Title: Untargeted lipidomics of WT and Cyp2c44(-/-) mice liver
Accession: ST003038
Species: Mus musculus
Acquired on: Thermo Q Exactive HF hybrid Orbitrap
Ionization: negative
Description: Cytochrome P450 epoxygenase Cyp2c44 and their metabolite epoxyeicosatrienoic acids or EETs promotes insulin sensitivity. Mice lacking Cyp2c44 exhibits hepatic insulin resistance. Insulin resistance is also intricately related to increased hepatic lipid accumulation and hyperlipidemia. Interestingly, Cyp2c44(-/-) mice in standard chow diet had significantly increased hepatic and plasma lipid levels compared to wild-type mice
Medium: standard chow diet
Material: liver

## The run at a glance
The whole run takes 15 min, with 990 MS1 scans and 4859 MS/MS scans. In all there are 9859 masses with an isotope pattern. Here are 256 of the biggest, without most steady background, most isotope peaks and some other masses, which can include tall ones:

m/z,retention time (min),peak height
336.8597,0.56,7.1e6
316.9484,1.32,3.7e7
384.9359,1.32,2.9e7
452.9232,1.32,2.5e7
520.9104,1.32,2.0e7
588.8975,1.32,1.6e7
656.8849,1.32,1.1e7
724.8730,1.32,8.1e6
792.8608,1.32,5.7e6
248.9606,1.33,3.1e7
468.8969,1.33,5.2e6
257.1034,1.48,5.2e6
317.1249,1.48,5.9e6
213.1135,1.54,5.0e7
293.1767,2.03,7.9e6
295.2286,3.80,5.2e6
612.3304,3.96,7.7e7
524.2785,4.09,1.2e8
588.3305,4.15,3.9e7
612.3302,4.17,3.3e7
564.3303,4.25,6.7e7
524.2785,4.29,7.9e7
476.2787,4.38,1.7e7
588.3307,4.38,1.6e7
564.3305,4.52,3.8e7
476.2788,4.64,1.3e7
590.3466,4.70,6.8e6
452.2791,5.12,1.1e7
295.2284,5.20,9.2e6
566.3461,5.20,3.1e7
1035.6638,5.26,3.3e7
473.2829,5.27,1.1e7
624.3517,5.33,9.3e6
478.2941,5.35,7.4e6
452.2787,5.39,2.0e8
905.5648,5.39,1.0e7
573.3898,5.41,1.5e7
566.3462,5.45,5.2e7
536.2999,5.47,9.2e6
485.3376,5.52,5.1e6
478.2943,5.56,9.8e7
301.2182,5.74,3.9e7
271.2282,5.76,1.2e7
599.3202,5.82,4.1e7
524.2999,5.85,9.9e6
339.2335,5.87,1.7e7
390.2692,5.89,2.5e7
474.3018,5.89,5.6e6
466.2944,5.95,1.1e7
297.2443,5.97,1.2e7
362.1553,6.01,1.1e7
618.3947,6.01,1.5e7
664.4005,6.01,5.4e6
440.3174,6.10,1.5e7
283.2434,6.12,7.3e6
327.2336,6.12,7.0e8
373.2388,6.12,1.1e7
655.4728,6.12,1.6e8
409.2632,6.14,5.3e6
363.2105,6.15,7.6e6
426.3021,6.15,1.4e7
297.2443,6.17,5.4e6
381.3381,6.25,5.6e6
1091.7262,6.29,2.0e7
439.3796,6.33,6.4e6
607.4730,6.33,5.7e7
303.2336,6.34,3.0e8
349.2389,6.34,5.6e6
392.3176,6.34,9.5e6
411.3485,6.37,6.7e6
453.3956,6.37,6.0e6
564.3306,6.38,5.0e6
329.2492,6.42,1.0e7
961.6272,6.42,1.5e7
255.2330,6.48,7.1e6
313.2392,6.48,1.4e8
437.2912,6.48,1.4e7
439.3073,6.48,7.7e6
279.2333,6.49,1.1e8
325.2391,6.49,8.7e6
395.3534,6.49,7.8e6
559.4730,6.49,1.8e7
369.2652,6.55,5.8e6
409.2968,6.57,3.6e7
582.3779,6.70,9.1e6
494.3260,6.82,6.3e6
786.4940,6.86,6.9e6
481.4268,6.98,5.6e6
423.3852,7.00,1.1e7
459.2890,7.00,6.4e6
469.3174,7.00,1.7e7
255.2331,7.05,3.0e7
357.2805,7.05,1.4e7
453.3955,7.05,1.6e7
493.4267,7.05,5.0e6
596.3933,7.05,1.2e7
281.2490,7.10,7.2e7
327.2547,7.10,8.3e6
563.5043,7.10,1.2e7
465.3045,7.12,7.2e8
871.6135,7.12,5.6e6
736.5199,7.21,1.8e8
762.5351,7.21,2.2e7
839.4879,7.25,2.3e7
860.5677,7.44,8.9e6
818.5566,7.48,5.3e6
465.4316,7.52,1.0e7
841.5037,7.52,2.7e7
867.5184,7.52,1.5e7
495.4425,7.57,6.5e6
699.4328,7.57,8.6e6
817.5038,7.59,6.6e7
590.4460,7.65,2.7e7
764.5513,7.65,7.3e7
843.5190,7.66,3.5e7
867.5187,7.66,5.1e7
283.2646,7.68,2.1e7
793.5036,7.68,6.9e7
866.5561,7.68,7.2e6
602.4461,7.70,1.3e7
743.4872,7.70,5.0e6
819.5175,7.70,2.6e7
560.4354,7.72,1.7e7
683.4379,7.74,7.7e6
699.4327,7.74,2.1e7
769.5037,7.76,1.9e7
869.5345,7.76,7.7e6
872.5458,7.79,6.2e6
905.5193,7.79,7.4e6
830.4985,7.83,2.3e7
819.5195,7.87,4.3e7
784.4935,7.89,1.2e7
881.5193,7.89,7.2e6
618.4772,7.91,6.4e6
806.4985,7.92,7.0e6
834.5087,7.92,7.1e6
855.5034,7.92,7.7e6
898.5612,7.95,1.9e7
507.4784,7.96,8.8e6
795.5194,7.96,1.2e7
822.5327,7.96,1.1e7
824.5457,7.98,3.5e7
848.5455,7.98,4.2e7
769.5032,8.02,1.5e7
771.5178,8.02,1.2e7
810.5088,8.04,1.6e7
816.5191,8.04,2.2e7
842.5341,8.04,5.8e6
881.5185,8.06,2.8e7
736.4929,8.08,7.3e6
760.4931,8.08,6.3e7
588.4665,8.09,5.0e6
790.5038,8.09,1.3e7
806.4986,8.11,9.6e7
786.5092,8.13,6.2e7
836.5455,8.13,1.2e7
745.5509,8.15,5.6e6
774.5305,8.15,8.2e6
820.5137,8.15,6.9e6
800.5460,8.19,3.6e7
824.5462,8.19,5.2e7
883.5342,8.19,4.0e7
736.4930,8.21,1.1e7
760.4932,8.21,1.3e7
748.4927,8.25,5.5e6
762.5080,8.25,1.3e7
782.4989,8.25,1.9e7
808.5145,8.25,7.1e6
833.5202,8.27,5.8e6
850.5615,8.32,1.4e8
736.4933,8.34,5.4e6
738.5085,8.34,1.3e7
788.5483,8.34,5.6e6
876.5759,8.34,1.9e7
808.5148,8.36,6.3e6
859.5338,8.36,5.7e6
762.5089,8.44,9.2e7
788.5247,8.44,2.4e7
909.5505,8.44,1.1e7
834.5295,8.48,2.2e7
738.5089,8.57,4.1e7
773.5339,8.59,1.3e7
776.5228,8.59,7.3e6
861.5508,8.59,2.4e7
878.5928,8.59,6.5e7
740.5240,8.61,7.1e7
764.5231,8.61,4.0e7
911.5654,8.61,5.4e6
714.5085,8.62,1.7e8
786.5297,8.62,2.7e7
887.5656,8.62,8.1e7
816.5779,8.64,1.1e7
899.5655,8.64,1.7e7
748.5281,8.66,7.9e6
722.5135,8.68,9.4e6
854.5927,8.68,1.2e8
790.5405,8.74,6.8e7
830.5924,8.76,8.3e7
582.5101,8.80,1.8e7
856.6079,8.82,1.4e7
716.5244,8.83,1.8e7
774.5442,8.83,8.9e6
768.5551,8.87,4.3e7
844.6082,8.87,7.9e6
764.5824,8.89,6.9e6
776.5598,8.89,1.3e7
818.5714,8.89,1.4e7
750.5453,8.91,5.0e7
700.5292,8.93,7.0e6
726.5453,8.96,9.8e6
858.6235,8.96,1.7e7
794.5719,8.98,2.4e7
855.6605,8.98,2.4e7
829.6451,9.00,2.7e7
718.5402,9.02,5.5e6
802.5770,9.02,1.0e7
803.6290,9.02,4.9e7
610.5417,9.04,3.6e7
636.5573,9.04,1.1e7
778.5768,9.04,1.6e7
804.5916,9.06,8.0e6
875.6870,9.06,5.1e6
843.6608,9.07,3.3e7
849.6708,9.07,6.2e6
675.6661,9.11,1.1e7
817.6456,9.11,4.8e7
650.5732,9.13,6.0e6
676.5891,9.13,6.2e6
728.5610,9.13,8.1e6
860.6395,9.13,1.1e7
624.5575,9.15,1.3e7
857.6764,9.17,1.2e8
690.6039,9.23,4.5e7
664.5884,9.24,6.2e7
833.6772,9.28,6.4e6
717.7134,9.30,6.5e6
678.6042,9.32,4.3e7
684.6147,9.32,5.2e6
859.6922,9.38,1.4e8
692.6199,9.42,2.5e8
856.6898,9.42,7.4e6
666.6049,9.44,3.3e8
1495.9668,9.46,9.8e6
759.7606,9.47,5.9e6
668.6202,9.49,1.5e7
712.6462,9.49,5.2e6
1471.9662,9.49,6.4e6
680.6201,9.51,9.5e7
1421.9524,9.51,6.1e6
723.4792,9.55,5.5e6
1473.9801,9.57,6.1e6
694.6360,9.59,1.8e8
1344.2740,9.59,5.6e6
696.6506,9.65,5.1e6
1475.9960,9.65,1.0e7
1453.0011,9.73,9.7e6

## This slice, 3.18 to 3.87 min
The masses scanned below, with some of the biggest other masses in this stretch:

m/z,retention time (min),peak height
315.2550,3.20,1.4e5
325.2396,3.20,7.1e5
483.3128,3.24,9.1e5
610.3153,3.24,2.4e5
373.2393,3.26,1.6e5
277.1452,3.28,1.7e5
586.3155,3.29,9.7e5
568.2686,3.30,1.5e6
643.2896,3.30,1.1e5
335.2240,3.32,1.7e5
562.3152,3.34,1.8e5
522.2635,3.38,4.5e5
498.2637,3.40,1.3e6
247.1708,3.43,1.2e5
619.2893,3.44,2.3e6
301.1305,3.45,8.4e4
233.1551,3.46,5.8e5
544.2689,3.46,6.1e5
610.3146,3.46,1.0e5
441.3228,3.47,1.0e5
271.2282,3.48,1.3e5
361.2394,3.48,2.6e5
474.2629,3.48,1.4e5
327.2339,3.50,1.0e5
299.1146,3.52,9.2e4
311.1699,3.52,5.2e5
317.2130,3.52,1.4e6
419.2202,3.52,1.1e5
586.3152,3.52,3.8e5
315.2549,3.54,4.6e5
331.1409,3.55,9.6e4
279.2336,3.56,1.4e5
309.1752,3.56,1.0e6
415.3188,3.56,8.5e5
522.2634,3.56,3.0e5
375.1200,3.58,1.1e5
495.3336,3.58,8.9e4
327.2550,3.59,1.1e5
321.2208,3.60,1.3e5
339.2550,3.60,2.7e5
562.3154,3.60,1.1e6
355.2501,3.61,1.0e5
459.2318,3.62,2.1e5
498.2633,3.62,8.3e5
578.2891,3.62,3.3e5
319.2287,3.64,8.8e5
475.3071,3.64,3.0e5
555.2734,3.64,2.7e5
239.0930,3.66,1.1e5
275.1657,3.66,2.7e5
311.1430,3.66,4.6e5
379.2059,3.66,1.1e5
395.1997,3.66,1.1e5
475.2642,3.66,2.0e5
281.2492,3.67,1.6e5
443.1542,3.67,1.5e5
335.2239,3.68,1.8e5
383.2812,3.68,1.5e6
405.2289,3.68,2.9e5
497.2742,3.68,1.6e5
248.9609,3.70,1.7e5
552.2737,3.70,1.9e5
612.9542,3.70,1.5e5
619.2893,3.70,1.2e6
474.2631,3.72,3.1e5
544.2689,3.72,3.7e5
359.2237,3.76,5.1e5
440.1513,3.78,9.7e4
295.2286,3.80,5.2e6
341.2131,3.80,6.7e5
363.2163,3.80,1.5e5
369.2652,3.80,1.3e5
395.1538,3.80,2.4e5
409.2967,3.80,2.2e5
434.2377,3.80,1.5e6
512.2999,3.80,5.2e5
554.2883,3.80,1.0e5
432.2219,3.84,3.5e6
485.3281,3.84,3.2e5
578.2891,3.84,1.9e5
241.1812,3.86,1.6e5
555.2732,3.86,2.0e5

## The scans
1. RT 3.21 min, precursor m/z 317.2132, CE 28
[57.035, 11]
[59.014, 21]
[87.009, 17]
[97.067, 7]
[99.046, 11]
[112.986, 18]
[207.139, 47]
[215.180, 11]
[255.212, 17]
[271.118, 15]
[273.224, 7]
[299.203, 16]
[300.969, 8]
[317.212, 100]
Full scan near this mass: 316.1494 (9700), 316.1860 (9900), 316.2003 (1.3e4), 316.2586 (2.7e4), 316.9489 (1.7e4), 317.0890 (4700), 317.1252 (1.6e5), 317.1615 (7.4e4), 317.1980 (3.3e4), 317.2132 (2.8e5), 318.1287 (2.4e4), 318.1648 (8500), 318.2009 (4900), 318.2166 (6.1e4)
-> C20H29O3-; most likely C20H30O3 as [M-H]-. No structure assigned. The spectrum may be mixed.
Fragment ions:
- 317.212: C20H29O3- (precursor)
- 299.203: C20H27O2-
- 273.224: C19H29O-
- 255.212: C19H27-
- 215.180: C16H23-
- 207.139: C13H19O2-
- 99.046: C5H7O2-
- 97.067: C6H9O-
- 87.009: C3H3O3-
- 59.014: C2H3O2-
- 57.035: C3H5O-

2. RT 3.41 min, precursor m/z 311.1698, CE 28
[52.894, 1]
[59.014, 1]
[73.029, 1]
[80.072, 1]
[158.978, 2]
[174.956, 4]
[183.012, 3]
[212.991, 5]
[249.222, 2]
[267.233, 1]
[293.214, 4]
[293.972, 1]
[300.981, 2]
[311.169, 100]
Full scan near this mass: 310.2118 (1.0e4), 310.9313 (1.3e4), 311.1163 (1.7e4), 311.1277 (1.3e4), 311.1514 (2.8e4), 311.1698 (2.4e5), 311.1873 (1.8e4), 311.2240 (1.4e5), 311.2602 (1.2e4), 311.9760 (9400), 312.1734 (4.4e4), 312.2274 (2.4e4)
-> Ion formula probably C17H27O3S-. The call may need more than this one scan. The spectrum may be mixed.

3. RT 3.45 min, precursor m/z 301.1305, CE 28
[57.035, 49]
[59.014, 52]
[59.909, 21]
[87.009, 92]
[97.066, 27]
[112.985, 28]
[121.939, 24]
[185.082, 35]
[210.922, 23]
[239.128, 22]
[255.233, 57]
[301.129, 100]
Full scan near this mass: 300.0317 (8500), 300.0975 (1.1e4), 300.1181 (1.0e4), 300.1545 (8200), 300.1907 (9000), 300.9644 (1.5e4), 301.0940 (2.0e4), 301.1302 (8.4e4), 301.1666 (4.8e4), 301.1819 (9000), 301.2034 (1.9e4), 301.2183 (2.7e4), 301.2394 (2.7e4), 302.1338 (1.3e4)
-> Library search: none. No formula scored well. By mass alone: 97.066 C6H9O-, 87.009 C3H3O3-, 59.014 C2H3O2-, 57.035 C3H5O-. The spectrum may be mixed.

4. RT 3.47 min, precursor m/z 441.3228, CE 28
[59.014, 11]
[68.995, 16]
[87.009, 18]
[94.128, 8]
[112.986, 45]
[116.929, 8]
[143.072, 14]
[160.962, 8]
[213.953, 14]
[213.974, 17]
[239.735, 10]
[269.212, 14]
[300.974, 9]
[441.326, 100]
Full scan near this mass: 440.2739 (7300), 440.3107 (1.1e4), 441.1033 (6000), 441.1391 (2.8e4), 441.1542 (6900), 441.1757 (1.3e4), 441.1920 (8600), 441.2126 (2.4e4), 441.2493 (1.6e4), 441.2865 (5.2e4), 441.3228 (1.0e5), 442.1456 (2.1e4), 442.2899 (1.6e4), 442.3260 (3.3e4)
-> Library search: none. No formula scored well. By mass alone: 143.072 C7H11O3-, 87.009 C3H3O3-, 59.014 C2H3O2-. The spectrum may be mixed.

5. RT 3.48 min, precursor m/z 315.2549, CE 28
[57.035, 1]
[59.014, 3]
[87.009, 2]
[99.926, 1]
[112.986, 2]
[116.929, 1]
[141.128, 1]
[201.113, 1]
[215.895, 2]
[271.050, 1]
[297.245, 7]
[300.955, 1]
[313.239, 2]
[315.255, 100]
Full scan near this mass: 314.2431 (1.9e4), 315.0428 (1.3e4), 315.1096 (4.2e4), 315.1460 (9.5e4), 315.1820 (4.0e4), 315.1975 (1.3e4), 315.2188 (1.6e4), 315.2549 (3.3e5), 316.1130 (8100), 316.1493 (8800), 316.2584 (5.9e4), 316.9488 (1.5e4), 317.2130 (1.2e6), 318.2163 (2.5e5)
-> [M-H]- of C18H36O4; a weak lead is 9,10-Dihydroxystearic acid, CCCCCCCCC(O)C(O)CCCCCCCC(=O)O or something close to it.
Fragment ions:
- 315.255: C18H35O4- (precursor)
- 297.245: C18H33O3-
- 201.113: C10H17O4-
- 141.128: C9H17O-
- 87.009: C3H3O3-
- 59.014: C2H3O2-
- 57.035: C3H5O-
Possible structures for C18H36O4 [M-H]- (probability):
- 0.17 9,10-Dihydroxystearic acid, CCCCCCCCC(O)C(O)CCCCCCCC(=O)O
- 0.03 9,18-dihydroxyoctadecanoic acid, O=C(O)CCCCCCCC(O)CCCCCCCCCO
- 0.80 none of these

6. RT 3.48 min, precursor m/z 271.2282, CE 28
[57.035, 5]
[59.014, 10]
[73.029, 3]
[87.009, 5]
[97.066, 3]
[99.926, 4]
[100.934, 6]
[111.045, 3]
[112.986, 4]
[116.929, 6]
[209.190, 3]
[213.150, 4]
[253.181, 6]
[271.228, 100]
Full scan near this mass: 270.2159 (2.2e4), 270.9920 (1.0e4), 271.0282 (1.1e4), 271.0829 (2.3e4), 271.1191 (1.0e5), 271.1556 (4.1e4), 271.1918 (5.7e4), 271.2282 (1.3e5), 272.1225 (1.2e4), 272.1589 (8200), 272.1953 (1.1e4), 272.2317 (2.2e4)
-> Ion formula probably C16H31O3-. The spectrum may be mixed.

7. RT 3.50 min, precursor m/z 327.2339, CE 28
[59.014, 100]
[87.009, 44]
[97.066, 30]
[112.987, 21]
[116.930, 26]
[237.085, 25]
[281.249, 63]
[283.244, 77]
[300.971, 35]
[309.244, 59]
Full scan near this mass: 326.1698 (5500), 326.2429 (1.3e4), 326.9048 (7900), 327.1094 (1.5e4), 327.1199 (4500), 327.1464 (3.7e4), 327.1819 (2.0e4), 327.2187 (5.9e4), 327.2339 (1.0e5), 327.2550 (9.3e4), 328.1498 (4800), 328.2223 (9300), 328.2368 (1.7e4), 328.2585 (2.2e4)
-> Ion formula probably C22H31O2-. The spectrum may be mixed.

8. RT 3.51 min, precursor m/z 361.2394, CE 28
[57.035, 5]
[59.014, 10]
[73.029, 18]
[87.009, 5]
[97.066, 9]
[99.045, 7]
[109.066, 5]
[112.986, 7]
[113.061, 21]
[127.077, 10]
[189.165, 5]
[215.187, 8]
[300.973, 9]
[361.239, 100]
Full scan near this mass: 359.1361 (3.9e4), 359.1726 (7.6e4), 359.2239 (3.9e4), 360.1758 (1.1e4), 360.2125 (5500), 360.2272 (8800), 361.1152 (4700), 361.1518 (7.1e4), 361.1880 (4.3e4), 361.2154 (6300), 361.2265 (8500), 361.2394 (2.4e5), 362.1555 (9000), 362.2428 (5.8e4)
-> C22H33O4-; most likely C22H34O4 as [M-H]-. No structure assigned. Likely class: Fatty Acyls.
Fragment ions:
- 361.239: C22H33O4- (precursor)
- 189.165: C14H21-
- 127.077: C7H11O2-
- 113.061: C6H9O2-
- 109.066: C7H9O-
- 99.045: C5H7O2-
- 97.066: C6H9O-
- 87.009: C3H3O3-
- 73.029: C3H5O2-
- 59.014: C2H3O2-
- 57.035: C3H5O-

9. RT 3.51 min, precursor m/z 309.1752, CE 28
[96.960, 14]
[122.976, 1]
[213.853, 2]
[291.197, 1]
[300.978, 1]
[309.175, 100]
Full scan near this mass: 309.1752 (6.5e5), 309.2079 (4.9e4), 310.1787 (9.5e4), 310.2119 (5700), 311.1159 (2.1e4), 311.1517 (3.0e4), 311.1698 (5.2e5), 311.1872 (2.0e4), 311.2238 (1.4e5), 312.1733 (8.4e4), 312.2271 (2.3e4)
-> C14H29O5S-; most likely C14H30O5S as [M-H]-. No structure assigned.
Fragment ions:
- 309.175: C14H29O5S- (precursor)
- 122.976: C2H3O4S-
- 96.960: HO4S-

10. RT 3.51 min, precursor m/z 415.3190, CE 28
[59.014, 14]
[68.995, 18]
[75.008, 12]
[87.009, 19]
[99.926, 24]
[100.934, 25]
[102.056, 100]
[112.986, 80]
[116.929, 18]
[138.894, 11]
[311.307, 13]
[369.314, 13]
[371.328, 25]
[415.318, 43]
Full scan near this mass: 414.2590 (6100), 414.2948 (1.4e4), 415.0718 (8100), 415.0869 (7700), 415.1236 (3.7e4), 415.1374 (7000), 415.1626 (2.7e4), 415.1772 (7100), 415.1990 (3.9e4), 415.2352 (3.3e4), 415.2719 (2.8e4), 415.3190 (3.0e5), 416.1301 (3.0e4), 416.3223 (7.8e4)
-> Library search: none. No formula scored well. Losses from the precursor: CO2 to 371.328, CH2O2 to 369.314. By mass alone: 102.056 C4H8NO2-, 87.009 C3H3O3-, 75.008 C2H3O3-, 59.014 C2H3O2-.

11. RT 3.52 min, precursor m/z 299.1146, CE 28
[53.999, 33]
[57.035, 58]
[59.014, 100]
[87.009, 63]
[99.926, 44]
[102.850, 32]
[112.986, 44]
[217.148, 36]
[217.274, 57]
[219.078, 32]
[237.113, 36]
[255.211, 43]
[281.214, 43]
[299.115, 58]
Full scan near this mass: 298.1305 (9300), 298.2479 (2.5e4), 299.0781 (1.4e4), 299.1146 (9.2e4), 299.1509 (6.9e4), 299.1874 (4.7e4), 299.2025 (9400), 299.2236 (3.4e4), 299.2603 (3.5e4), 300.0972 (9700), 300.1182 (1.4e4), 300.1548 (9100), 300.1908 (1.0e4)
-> Ion formula probably C14H19O7-. This ion alone may not settle the call. The spectrum may be mixed.

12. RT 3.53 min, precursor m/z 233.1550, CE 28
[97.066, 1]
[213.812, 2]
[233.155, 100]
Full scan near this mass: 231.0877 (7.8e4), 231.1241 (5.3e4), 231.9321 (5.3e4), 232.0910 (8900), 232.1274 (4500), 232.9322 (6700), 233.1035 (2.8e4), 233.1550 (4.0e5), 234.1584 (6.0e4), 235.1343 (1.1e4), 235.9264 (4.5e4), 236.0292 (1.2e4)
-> Ion formula probably C15H21O2-. This scan alone may not settle the call.

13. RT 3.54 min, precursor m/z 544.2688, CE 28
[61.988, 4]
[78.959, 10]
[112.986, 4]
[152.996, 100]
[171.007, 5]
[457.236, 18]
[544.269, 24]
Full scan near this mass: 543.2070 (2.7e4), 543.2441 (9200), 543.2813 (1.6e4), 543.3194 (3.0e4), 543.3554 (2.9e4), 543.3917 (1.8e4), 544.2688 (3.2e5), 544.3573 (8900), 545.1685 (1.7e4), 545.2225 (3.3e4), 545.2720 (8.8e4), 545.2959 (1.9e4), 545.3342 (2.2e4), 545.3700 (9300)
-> Composition C26H43NO9P-; not identified further.
Fragment ions:
- 544.269: C26H43NO9P- (precursor)
- 457.236: C23H38O7P-
- 171.007: C3H8O6P-
- 152.996: C3H6O5P-
- 78.959: O3P-

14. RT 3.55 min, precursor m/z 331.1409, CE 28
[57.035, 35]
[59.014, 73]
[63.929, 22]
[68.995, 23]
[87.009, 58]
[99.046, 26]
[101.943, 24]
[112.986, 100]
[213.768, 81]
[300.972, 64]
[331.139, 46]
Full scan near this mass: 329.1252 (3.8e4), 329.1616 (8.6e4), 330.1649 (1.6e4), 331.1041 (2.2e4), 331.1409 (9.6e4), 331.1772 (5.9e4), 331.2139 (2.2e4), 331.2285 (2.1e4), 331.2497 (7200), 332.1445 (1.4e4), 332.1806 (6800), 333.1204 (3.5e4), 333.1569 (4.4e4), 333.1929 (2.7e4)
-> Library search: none. No formula scored well. By mass alone: 99.046 C5H7O2-, 87.009 C3H3O3-, 59.014 C2H3O2-, 57.035 C3H5O-. The spectrum may be mixed.

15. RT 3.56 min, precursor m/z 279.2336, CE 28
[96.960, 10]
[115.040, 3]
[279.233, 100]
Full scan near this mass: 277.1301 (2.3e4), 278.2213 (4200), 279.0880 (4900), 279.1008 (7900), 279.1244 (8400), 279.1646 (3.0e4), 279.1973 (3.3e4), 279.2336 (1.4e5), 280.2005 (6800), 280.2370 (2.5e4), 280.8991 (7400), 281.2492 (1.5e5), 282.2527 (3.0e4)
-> Composition C18H31O2-; not identified further. This scan alone may not settle the call.

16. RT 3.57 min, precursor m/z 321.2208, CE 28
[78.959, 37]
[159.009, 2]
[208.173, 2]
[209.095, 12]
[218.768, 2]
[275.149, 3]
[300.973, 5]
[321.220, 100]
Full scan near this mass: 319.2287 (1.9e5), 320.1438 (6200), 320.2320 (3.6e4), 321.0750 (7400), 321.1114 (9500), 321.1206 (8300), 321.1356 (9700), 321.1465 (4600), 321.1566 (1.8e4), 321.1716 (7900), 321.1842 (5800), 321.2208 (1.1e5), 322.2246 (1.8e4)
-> C16H34O4P-; most likely C16H35O4P as [M-H]-. No structure assigned.
Fragment ions:
- 321.220: C16H34O4P- (precursor)
- 209.095: C8H18O4P-
- 78.959: O3P-
Possible structures for C16H35O4P [M-H]- (probability):
- 0.16 Bis(2-ethylhexyl) phosphate, CCCCC(CC)COP(=O)(O)OCC(CC)CCCC
- 0.06 hexadecyl dihydrogen phosphate, CCCCCCCCCCCCCCCCOP(=O)(O)O
- 0.05 dioctyl hydrogen phosphate, CCCCCCCCOP(=O)(O)OCCCCCCCC
- 0.73 none of these

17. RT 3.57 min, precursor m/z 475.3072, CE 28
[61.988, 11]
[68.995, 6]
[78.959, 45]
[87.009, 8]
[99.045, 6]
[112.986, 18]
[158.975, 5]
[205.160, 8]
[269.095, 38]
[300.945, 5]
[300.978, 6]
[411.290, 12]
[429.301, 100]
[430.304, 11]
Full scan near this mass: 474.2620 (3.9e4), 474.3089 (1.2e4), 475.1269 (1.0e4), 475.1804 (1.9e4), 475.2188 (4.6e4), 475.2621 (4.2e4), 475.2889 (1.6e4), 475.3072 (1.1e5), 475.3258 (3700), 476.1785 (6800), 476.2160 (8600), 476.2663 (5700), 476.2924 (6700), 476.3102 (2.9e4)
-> Ion formula probably C28H43O6-. The spectrum may be mixed.

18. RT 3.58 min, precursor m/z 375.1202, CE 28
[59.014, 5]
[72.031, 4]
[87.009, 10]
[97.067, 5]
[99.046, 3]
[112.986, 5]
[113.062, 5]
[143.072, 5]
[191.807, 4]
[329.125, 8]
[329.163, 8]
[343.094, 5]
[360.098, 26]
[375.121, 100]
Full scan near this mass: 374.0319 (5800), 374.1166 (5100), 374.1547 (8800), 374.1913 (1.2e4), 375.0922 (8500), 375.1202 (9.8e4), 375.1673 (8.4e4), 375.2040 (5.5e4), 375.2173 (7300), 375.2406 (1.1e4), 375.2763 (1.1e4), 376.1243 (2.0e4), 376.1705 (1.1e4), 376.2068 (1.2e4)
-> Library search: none. No formula scored well. By mass alone: 143.072 C7H11O3-, 99.046 C5H7O2-, 97.067 C6H9O-, 87.009 C3H3O3-, 59.014 C2H3O2-. The spectrum may be mixed.

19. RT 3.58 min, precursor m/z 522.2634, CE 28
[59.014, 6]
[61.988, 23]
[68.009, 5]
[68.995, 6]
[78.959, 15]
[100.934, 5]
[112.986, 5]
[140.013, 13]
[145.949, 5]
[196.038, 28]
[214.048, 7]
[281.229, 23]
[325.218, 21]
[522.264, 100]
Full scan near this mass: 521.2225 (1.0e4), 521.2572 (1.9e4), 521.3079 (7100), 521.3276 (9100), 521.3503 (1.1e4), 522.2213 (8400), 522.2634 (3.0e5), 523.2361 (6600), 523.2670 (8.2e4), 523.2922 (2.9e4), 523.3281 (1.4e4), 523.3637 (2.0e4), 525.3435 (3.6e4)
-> Ion formula probably C27H41NO7P-. Likely class: Glycerophospholipids.
Fragment ions:
- 522.264: C27H41NO7P- (precursor)
- 325.218: C22H29O2-
- 281.229: C21H29-
- 196.038: C5H11NO5P-
- 140.013: C2H7NO4P-
- 78.959: O3P-
- 59.014: C2H3O2-

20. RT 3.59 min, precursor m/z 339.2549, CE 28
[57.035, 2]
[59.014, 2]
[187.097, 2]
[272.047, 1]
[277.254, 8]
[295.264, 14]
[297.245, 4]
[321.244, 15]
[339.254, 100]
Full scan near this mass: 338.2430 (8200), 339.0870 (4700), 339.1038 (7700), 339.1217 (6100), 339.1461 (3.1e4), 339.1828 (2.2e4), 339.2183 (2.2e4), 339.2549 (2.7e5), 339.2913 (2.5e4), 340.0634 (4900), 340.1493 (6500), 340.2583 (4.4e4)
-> A weak lead: FA 20:2;O2, C20H36O4, [M-H]-.
Fragment ions:
- 339.254: C20H35O4- (precursor)
- 321.244: C20H33O3-
- 297.245: C18H33O3-
- 295.264: C19H35O2-
- 277.254: C19H33O-
- 187.097: C9H15O4-
- 59.014: C2H3O2-
- 57.035: C3H5O-

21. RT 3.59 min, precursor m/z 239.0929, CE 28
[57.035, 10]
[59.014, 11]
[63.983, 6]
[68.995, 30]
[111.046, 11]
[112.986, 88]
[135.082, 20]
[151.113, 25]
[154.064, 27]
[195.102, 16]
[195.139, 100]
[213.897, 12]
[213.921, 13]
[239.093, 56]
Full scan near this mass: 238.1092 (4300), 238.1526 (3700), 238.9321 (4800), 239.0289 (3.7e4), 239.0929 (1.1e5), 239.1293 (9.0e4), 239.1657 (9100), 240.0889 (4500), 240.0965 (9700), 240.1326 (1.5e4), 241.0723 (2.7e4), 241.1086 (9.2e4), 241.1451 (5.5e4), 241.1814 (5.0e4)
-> C12H15O5-; most likely C12H16O5 as [M-H]-. No structure assigned. Some main peaks are unassigned, so the spectrum may be mixed. The spectrum may be mixed.

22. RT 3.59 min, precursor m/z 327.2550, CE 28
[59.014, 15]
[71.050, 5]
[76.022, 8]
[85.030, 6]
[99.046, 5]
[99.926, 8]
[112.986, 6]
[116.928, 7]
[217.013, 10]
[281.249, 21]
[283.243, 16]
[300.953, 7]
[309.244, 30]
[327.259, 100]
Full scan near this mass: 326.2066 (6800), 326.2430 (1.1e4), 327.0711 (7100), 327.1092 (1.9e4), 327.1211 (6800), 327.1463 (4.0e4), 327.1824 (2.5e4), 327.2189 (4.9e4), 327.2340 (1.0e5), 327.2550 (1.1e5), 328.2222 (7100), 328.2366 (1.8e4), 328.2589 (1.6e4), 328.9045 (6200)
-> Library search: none. No formula scored well. Losses from the precursor: H2O to 309.244, CH2O2 to 281.249. By mass alone: 99.046 C5H7O2-, 85.030 C4H5O2-, 59.014 C2H3O2-. The spectrum may be mixed.

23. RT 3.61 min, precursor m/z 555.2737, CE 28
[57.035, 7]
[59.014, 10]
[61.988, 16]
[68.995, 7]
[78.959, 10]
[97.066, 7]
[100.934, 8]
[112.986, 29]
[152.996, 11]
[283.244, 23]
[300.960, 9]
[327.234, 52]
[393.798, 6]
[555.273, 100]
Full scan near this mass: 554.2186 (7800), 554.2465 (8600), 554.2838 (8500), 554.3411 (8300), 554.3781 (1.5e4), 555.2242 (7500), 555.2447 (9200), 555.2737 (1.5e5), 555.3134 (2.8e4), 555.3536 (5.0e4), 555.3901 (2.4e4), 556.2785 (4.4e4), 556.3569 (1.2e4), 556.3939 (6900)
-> Composition C28H44O9P-; not identified further.
Fragment ions:
- 555.273: C28H44O9P- (precursor)
- 327.234: C22H31O2-
- 283.244: C21H31-
- 152.996: C3H6O5P-
- 97.066: C6H9O-
- 78.959: O3P-
- 59.014: C2H3O2-
- 57.035: C3H5O-

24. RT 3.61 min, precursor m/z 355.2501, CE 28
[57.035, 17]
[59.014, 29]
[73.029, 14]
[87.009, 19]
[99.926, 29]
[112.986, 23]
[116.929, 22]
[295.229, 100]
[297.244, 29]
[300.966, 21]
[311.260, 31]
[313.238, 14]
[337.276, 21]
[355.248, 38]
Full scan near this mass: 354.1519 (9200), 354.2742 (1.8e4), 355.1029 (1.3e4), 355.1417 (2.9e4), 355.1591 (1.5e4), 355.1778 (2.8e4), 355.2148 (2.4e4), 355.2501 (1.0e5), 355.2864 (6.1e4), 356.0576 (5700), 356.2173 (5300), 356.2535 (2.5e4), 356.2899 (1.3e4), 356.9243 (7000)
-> Composition C20H35O5-; not identified further. This scan alone may not settle the call. The spectrum may be mixed.
Fragment ions:
- 355.248: C20H35O5- (precursor)
- 311.260: C19H35O3-
- 297.244: C18H33O3-
- 295.229: C18H31O3-
- 87.009: C3H3O3-
- 73.029: C3H5O2-
- 59.014: C2H3O2-
- 57.035: C3H5O-

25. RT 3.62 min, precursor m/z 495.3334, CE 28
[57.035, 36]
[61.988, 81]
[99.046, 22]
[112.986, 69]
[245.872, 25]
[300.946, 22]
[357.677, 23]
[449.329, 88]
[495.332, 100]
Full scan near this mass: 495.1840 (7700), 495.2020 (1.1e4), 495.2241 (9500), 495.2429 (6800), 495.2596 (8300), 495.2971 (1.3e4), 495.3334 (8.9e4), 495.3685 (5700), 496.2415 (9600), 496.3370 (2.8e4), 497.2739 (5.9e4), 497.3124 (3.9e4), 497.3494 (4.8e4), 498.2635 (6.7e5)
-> Ion formula probably C28H47O7-.

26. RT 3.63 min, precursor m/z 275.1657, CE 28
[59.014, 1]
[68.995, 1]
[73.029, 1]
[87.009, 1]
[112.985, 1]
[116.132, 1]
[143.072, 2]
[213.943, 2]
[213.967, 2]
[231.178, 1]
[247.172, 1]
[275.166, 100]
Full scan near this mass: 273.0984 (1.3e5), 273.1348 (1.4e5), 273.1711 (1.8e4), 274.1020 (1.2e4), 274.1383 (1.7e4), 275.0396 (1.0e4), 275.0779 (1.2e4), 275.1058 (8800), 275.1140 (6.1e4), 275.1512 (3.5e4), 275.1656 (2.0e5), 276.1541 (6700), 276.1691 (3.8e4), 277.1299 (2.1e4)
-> Ion formula probably C17H23O3-.

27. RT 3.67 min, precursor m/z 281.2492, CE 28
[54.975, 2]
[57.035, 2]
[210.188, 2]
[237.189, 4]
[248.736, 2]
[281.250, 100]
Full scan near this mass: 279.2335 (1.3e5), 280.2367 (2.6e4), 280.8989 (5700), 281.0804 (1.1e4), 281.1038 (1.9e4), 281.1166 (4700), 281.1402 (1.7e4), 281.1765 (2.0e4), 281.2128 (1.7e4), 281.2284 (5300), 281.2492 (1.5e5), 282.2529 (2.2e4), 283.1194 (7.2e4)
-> Ion formula probably C18H33O2-. Possibly formed in the source.

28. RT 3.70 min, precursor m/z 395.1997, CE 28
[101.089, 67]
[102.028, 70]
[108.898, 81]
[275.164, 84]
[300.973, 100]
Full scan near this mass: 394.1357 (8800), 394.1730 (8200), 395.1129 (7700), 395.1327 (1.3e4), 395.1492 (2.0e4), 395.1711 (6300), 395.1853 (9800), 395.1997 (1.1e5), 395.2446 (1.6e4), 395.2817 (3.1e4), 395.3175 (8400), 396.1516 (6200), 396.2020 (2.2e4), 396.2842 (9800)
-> Ion formula probably C22H32ClO4-. The spectrum may be mixed.

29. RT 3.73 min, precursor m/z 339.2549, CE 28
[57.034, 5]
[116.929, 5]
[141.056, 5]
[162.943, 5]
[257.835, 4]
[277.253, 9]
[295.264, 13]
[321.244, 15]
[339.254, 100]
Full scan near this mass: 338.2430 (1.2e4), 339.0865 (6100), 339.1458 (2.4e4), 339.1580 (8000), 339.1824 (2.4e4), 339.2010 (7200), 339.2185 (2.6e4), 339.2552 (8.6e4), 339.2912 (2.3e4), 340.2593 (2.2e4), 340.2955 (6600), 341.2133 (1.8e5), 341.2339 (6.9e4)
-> C20H35O4-; most likely C20H36O4 as [M-H]-. No structure assigned. The spectrum may be mixed.
Fragment ions:
- 339.254: C20H35O4- (precursor)
- 321.244: C20H33O3-
- 295.264: C19H35O2-
- 277.253: C19H33O-
- 141.056: C7H9O3-
- 57.034: C3H5O-

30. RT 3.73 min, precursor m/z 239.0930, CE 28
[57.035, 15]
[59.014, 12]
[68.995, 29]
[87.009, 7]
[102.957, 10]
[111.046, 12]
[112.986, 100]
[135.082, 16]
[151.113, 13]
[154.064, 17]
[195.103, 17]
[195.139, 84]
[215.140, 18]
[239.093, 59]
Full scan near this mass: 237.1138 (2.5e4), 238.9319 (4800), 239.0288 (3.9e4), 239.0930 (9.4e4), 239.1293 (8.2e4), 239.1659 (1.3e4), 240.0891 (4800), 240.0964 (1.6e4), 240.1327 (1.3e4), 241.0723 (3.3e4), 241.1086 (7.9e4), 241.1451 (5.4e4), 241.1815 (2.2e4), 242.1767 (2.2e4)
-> C12H15O5-; most likely C12H16O5 as [M-H]-. No structure assigned. Some main peaks are unassigned, so the spectrum may be mixed. The spectrum may be mixed.

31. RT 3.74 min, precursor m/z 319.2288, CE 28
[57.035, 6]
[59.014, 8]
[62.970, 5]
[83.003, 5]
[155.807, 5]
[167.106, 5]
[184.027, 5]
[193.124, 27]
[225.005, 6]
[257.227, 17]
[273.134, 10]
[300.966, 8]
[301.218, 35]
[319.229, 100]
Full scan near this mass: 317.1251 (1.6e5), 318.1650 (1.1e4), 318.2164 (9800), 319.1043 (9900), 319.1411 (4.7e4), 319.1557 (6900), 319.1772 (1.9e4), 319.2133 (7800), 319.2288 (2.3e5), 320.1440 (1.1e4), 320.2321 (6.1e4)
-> Composition C20H31O3-; not identified further. This scan alone may not settle the call.
Fragment ions:
- 319.229: C20H31O3- (precursor)
- 301.218: C20H29O2-
- 193.124: C12H17O2-
- 59.014: C2H3O2-
- 57.035: C3H5O-

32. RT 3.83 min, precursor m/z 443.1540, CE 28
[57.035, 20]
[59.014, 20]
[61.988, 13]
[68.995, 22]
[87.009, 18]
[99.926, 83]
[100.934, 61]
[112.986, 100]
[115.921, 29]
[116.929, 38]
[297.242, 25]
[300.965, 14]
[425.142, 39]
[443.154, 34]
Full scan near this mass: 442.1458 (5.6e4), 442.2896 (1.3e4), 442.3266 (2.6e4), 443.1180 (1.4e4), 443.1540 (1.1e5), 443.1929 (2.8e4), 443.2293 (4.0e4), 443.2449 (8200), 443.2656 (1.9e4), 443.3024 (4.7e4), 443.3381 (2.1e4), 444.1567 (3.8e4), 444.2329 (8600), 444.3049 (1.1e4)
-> Ion formula probably C18H26F3O9-. This ion alone may not settle the call. The spectrum may be mixed.

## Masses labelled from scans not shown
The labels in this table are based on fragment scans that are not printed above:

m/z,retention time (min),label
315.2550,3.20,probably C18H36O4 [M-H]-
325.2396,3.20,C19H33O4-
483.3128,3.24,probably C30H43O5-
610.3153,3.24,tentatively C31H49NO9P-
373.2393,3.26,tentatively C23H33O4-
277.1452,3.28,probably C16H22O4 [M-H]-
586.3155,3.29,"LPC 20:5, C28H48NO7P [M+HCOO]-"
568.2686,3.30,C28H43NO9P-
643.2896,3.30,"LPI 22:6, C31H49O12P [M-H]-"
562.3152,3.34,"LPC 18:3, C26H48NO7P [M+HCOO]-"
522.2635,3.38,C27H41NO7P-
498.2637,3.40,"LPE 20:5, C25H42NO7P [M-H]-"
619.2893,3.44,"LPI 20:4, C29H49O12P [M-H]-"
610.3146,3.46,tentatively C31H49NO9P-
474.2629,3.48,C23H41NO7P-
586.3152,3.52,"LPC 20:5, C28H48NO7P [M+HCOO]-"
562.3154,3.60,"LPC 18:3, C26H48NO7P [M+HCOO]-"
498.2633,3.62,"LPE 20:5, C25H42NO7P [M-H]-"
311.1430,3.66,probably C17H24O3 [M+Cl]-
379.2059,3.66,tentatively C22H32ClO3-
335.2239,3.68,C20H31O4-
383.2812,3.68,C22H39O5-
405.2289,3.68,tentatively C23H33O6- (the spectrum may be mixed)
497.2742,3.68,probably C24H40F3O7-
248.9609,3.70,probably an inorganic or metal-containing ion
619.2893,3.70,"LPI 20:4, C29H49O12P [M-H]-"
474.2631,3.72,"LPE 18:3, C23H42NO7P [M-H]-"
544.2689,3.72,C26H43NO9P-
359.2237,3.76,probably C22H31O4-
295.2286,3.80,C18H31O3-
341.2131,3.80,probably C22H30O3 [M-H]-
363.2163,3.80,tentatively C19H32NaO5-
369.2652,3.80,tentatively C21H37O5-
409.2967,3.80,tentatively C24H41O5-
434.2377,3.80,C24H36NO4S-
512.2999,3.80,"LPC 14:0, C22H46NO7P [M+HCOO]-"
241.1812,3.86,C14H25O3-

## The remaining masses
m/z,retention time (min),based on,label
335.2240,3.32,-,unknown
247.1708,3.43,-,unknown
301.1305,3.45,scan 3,unknown
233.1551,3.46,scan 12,tentatively C15H21O2-
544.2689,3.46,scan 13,C26H43NO9P-
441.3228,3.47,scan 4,unknown
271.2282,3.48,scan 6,tentatively C16H31O3- (the spectrum may be mixed)
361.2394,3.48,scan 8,probably C22H34O4 [M-H]-
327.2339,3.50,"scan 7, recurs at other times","tentatively C22H31O2- (the spectrum may be mixed) (perhaps background, or a peak's tail)"
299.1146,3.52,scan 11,tentatively C14H19O7- (the spectrum may be mixed)
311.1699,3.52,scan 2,tentatively C17H27O3S- (the spectrum may be mixed)
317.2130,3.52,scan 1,probably C20H30O3 [M-H]- (the spectrum may be mixed)
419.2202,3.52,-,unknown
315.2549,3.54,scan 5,"tentatively 9,10-Dihydroxystearic acid or an isomer, C18H36O4 [M-H]-"
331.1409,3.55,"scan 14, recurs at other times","unknown (perhaps background, or a peak's tail)"
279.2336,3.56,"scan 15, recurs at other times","probably C18H31O2- (perhaps background, or a peak's tail)"
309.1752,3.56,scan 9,probably C14H30O5S [M-H]-
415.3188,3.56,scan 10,unknown
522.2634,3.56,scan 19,tentatively C27H41NO7P-
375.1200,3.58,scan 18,unknown
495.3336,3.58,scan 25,tentatively C28H47O7-
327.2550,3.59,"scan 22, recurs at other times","unknown (perhaps background, or a peak's tail)"
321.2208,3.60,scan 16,probably C16H35O4P [M-H]-
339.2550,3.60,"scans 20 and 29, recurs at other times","tentatively FA 20:2;O2, C20H36O4 [M-H]- (perhaps background, or a peak's tail)"
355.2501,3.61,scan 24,probably C20H35O5- (the spectrum may be mixed)
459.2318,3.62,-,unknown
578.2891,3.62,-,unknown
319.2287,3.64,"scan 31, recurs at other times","probably C20H31O3- (perhaps background, or a peak's tail)"
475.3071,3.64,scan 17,tentatively C28H43O6- (the spectrum may be mixed)
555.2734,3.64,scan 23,C28H44O9P-
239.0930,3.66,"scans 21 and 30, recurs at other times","probably C12H16O5 [M-H]- (the spectrum may be mixed) (perhaps background, or a peak's tail)"
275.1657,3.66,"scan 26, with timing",probably [M-H]- of the molecule that gives 311.1430 (C17H24O3)
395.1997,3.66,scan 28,tentatively C22H32ClO4- (the spectrum may be mixed)
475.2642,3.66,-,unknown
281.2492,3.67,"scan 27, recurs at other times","tentatively C18H33O2- (perhaps background, or a peak's tail)"
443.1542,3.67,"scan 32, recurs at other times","tentatively C18H26F3O9- (the spectrum may be mixed) (perhaps background, or a peak's tail)"
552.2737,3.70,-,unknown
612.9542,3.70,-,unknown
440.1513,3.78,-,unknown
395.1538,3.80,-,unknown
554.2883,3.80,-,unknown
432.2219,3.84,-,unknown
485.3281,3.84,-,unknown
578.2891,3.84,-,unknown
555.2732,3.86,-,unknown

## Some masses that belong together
- At 3.66 min, 2 masses probably come from one molecule, C17H24O3: 311.1430 [M+Cl]- and 275.1657 [M-H]-.